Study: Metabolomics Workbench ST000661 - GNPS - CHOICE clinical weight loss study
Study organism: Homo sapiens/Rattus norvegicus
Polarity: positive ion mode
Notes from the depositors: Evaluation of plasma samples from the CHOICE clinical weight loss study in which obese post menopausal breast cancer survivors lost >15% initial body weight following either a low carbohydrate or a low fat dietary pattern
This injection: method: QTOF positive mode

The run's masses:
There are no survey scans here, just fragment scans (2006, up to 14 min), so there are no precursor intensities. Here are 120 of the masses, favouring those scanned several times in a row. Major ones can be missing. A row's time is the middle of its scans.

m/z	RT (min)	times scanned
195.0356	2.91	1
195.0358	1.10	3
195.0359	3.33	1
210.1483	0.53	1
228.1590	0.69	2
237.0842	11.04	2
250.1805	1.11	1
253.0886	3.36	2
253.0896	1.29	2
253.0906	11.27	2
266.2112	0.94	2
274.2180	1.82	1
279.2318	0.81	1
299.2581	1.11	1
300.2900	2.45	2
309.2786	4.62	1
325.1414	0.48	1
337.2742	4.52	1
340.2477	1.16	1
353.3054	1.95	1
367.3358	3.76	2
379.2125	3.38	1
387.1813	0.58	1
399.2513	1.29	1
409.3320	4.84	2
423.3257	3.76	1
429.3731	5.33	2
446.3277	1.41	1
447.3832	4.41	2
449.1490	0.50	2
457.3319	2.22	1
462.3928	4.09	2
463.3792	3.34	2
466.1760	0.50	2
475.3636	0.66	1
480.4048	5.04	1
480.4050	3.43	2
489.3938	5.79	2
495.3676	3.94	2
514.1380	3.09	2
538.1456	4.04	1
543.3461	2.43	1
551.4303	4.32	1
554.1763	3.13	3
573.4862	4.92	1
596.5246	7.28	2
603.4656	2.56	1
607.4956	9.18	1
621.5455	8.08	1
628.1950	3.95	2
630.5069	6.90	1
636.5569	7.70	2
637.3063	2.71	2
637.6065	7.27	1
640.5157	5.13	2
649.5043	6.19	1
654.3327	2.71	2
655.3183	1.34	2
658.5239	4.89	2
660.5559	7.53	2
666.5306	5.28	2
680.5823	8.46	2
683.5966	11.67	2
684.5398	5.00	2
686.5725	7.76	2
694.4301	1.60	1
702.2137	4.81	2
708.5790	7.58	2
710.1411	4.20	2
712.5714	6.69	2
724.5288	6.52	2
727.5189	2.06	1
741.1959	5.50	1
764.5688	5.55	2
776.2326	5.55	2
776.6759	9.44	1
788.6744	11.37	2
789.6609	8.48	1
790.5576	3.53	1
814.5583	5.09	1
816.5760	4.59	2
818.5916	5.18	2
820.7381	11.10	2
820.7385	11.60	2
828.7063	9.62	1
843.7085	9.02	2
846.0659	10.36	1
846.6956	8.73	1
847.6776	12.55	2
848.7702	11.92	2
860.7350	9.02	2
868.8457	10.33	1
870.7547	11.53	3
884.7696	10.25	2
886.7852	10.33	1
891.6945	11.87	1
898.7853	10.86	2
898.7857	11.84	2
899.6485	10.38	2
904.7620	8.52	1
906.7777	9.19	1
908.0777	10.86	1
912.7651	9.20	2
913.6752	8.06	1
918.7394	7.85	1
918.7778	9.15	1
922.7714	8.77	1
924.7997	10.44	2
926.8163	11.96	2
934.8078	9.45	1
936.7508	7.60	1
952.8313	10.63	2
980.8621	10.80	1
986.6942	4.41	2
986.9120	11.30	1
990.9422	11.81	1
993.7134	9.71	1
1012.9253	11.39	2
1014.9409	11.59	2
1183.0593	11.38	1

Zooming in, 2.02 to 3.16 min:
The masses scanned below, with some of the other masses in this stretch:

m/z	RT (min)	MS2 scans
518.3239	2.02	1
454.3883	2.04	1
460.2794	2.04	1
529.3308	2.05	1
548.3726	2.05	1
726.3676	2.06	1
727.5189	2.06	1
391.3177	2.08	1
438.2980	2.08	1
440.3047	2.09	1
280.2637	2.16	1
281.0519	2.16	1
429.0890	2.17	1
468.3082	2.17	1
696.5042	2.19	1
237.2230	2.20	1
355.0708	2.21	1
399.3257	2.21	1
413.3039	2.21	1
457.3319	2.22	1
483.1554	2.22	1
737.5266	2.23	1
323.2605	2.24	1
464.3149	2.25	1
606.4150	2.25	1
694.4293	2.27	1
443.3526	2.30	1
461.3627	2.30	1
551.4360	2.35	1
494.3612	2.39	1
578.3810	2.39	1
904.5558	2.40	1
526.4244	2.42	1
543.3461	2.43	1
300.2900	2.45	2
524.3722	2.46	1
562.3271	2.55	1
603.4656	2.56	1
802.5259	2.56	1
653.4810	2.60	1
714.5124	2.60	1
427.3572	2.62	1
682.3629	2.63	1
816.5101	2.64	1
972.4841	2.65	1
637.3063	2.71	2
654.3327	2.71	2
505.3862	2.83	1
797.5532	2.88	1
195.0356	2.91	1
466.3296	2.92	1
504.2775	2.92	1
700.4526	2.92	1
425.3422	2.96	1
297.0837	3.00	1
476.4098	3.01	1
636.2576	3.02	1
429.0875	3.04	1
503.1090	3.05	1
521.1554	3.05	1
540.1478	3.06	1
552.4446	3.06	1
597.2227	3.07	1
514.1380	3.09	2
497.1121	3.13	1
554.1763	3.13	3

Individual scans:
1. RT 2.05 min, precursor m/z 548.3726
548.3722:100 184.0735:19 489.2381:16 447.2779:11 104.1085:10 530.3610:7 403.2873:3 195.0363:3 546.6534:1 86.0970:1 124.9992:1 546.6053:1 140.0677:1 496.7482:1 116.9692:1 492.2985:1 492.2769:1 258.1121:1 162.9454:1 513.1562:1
[M+H]+ of LPC 20:2, C28H54NO7P (rule-based lipid annotation). The chain is known only by its carbons and double bonds.
Fragment ions:
  86.0970 = C5H12N+
  124.9992 = C2H6O4P+
  184.0735 = C5H15NO4P+
  403.2873 = C25H39O4+
  530.3610 = C28H53NO6P+ loss of H2O
  548.3722 = precursor

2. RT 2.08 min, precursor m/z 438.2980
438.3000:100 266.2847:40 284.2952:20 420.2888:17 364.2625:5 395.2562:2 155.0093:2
[M+H]+ of LPE O-16:1, C21H44NO6P; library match, given at the level the spectrum supports.
Fragment ions:
  266.2847 = C18H36N+
  284.2952 = C18H38NO+
  364.2625 = C18H39NO4P+ loss of C3H6O2
  420.2888 = C21H43NO5P+ loss of H2O
  438.3000 = precursor

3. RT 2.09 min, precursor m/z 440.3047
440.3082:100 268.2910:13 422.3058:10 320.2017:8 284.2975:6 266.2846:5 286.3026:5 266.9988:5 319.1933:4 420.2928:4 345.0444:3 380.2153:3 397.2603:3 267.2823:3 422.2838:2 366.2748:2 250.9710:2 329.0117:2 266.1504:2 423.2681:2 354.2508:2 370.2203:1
The ion is C21H45NO6P+. The selected precursor is its M+2 isotope peak.

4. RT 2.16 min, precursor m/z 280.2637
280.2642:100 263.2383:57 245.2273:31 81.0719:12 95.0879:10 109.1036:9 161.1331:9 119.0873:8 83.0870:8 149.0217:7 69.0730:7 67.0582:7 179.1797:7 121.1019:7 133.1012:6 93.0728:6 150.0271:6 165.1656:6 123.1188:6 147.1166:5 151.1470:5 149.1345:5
The ion is C18H34NO+.
Fragment ions:
  121.1019 = C9H13+
  133.1012 = C10H13+
  147.1166 = C11H15+
  179.1797 = C13H23+
  245.2273 = C18H29+ loss of H2O + NH3
  263.2383 = C18H31O+ loss of NH3
  280.2642 = precursor

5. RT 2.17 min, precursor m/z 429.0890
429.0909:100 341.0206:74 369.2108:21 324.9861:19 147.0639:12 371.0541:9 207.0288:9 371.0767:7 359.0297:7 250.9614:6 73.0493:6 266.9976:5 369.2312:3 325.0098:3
Likely siloxane background ion.

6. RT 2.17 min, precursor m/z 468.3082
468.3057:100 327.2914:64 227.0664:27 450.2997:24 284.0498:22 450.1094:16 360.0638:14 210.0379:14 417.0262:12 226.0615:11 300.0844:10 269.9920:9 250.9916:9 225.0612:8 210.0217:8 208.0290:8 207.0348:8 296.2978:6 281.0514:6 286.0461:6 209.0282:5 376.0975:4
LPE 17:0, C22H46NO7P, [M+H]+; lysophosphatidylethanolamine by its class-specific fragments.
Fragment ions:
  327.2914 = C20H39O3+
  450.2997 = C22H45NO6P+ loss of H2O
  468.3057 = precursor

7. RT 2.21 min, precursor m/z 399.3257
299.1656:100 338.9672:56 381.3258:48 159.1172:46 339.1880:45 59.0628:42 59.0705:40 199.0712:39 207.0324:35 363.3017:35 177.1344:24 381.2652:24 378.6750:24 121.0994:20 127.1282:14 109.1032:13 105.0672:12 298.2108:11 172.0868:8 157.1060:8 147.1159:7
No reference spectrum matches. No confident formula. Low-mass fragments fit 172.0868 C10H10N3+, 159.1172 C12H15+.

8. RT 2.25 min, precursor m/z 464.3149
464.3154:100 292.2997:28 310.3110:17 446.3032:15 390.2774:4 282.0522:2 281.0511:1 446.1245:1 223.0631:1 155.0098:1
Lipid LPE O-18:2 (C23H46NO6P, [M+H]+); chains and positions are not fixed.
Fragment ions:
  292.2997 = C20H38N+
  310.3110 = C20H40NO+
  390.2774 = C20H41NO4P+ loss of C3H6O2
  446.3032 = C23H45NO5P+ loss of H2O
  464.3154 = precursor

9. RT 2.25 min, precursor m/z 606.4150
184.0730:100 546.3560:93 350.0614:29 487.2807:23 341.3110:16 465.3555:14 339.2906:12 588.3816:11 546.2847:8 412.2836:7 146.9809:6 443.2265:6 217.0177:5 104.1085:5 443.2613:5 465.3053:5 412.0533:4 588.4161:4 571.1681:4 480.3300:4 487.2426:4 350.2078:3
Probably PC 23:1, C31H60NO8P, as [M+H]+.
Fragment ions:
  184.0730 = C5H15NO4P+
  339.2906 = C21H39O3+
  412.2836 = C19H43NO6P+
  546.3560 = C28H53NO7P+ loss of C3H8O
  588.3816 = C31H57O8P+•

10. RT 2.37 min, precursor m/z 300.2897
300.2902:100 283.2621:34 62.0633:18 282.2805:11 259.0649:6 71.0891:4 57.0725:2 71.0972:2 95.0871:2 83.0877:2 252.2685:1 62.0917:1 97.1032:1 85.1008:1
Ion formula probably C18H38NO2+. A better scan would help confirm this.

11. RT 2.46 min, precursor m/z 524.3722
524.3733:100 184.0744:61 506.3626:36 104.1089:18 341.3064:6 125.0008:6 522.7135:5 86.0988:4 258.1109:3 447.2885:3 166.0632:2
LPC 18:0, C26H54NO7P, [M+H]+ (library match).
Fragment ions:
  125.0008 = C2H6O4P+
  166.0632 = C5H13NO3P+
  184.0744 = C5H15NO4P+
  258.1109 = C8H21NO6P+
  341.3064 = C21H41O3+
  447.2885 = C23H44O6P+
  506.3626 = C26H53NO6P+ loss of H2O
  524.3733 = precursor

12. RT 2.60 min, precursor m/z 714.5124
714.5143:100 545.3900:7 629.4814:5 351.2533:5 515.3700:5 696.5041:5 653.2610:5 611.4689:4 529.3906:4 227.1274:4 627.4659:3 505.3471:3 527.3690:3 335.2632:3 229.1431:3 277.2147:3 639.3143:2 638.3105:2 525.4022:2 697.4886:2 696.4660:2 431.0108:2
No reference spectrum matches. No confident formula. Neutral losses: NH3 to 697.4886, H2O to 696.5041.

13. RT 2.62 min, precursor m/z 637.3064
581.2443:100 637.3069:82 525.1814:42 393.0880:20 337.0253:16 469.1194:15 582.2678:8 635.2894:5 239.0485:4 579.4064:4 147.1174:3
Ion formula probably C33H51O8P2+. This ion alone may not settle the call.
Fragment ions:
  393.0880 = C15H23O8P2+
  469.1194 = C21H27O8P2+
  525.1814 = C25H35O8P2+
  581.2443 = C29H43O8P2+ loss of C4H8
  637.3069 = precursor

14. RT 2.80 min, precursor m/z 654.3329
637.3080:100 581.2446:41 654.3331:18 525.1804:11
Tentatively CC(C)(C)c1ccc(OP2(=O)OCC3(CO2)COP(=O)(Oc2ccc(C(C)(C)C)cc2C(C)(C)C)OC3)c(C(C)(C)C)c1 (C33H50O8P2, [M+NH4]+).
Structure candidates for C33H50O8P2 [M+NH4]+, most likely first:
  CC(C)(C)c1ccc(OP2(=O)OCC3(CO2)COP(=O)(Oc2ccc(C(C)(C)C)cc2C(C)(C)C)OC3)c(C(C)(C)C)c1 (0.63)
  other (0.37)
Fragment ions:
  525.1804 = C25H35O8P2+
  581.2446 = C29H43O8P2+ loss of C4H11N
  637.3080 = C33H51O8P2+ loss of NH3
  654.3331 = precursor

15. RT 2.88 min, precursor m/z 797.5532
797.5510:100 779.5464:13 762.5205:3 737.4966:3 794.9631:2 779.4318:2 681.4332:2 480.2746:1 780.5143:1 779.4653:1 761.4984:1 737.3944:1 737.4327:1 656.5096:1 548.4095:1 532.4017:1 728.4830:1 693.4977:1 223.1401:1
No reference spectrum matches. No confident formula. Neutral losses: H2O to 779.5464, H2O + NH3 to 762.5205.

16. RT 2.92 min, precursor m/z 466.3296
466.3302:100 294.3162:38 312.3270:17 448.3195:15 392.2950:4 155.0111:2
Likely formula C23H48NO6P ([M+H]+, ion C23H49NO6P+). Likely class: Glycerophospholipids.
Fragment ions:
  155.0111 = C3H8O5P+
  294.3162 = C20H40N+
  312.3270 = C20H42NO+
  392.2950 = C20H43NO4P+ loss of C3H6O2
  448.3195 = C23H47NO5P+ loss of H2O
  466.3302 = precursor

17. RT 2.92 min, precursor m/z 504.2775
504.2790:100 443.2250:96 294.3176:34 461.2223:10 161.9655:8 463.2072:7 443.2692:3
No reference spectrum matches. Candidate ion formulas, none certain: C22H43NNaO10+, score 0.12.

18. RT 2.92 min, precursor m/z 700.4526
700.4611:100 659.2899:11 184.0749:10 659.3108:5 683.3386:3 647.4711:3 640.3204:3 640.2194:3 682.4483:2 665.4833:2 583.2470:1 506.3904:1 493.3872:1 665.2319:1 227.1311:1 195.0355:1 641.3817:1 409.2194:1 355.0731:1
Ion formula probably C37H67NO9P+.

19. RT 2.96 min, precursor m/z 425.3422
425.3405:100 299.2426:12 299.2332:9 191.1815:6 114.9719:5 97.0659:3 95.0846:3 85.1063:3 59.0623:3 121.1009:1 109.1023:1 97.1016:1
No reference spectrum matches. No confident formula. Low-mass fragments fit 121.1009 C9H13+, 109.1023 C8H13+, 97.1016 C7H13+, 97.0659 C6H9O+.

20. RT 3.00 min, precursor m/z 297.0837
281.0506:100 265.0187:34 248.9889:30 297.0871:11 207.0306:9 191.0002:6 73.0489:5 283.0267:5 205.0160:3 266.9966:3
Likely siloxane background ion.

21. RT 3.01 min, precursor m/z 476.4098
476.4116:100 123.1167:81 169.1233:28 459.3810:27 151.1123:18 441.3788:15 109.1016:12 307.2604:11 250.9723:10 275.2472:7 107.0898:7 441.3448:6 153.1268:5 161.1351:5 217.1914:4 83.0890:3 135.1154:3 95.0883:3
The ion is C30H54NO3+.
Fragment ions:
  109.1016 = C8H13+
  123.1167 = C9H15+
  151.1123 = C10H15O+
  169.1233 = C10H17O2+
  476.4116 = precursor

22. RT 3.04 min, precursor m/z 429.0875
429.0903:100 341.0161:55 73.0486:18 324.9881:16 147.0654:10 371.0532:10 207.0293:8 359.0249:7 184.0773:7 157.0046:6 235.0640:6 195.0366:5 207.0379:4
Likely siloxane background ion.

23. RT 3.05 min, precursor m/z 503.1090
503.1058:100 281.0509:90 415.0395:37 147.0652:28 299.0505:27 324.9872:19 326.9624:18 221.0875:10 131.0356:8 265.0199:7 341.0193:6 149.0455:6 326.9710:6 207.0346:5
Likely siloxane background ion.

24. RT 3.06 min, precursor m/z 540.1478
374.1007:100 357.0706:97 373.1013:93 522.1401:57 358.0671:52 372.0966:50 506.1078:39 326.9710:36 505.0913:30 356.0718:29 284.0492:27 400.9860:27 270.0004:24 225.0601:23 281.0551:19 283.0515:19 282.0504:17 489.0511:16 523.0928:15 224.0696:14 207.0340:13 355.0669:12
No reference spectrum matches. Candidate ion formulas, none certain: C25H27NNaO11+, score 0.63; C20H31NO14P+, score 0.37. Top candidate: [M+Na]+ of C25H27NO11. Assuming C25H27NNaO11+: assigned ions: 522.1401 C25H25NNaO10+, 374.1007 C20H17NNaO5+, 355.0669 C15H15O10+, 225.0601 C7H13O8+, 224.0696 C12H11NNaO2+. Neutral losses: H2O to 522.1401.

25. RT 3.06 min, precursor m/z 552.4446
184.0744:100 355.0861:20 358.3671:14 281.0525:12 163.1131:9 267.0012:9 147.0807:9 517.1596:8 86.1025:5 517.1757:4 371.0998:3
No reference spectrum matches. Candidate ion formulas, none certain: C29H62NO8+, score 0.09. Low-mass fragments fit 163.1131 C11H15O+.

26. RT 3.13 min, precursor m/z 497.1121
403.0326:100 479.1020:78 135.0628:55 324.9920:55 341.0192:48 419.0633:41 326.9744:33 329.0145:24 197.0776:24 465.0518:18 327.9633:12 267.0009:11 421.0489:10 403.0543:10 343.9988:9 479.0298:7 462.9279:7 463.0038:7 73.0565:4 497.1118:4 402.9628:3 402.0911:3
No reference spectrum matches. No confident formula. Neutral losses: H2O to 479.1020.

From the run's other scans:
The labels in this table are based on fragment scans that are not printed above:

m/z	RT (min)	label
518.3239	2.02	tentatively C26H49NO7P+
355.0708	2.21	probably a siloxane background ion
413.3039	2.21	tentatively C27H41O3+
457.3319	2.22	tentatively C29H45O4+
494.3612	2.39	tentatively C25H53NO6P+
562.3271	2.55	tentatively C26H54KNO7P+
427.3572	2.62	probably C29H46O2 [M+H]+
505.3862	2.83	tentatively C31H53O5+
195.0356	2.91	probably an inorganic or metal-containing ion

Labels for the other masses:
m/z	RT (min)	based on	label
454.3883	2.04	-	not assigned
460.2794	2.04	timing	probably [M+Na]+ of the molecule that gives 438.2980 (putatively LPE O-16:1)
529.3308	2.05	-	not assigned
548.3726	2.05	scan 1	LPC 20:2, C28H54NO7P [M+H]+
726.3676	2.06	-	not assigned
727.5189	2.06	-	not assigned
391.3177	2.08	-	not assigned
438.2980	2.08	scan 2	putatively LPE O-16:1, C21H44NO6P [M+H]+
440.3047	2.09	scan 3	perhaps an isotope peak of C21H45NO6P+
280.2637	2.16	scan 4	C18H34NO+
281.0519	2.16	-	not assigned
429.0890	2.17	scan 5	probably a siloxane background ion
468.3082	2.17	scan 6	LPE 17:0, C22H46NO7P [M+H]+
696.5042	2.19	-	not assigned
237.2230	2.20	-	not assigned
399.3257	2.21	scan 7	not assigned
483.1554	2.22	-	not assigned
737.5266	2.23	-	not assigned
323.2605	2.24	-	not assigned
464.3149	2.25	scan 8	LPE O-18:2, C23H46NO6P [M+H]+
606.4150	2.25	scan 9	likely PC 23:1, C31H60NO8P [M+H]+
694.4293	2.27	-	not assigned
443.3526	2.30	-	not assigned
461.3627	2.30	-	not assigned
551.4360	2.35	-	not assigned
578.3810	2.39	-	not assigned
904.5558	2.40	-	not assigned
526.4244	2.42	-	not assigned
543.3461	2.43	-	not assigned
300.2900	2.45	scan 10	tentatively C18H38NO2+
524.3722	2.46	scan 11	putatively LPC 18:0, C26H54NO7P [M+H]+
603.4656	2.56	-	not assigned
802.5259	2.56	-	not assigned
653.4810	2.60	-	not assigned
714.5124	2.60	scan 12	not assigned
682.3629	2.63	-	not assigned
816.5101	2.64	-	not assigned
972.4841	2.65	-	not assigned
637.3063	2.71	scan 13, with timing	probably [M+H]+ of the molecule that gives 654.3327 (C33H50O8P2), usually a lab contaminant
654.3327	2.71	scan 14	tentatively CC(C)(C)c1ccc(OP2(=O)OCC3(CO2)COP(=O)(Oc2ccc(C(C)(C)C)cc2C(C)(C)C)OC3)c(C(C)(C)C)c1, C33H50O8P2 [M+NH4]+, usually a lab contaminant
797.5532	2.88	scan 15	not assigned
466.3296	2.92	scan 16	probably C23H48NO6P [M+H]+
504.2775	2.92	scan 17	not assigned
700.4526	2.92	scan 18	tentatively C37H67NO9P+
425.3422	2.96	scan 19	not assigned
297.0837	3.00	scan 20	probably a siloxane background ion
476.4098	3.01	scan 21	C30H54NO3+
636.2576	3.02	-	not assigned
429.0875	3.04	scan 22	probably a siloxane background ion
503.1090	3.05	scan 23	probably a siloxane background ion
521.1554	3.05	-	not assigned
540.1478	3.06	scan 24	not assigned
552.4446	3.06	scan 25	not assigned
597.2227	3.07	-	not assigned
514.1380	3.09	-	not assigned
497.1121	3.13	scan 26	not assigned
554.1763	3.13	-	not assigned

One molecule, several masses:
- At 2.08 min, 2 masses probably come from one molecule, putatively LPE O-16:1 (C21H44NO6P): 438.2980 [M+H]+ and 460.2794 [M+Na]+.
- At 2.71 min, 2 masses probably come from one molecule, tentatively CC(C)(C)c1ccc(OP2(=O)OCC3(CO2)COP(=O)(Oc2ccc(C(C)(C)C)cc2C(C)(C)C)OC3)c(C(C)(C)C)c1 (C33H50O8P2), usually a lab contaminant: 654.3327 [M+NH4]+ and 637.3063 [M+H]+.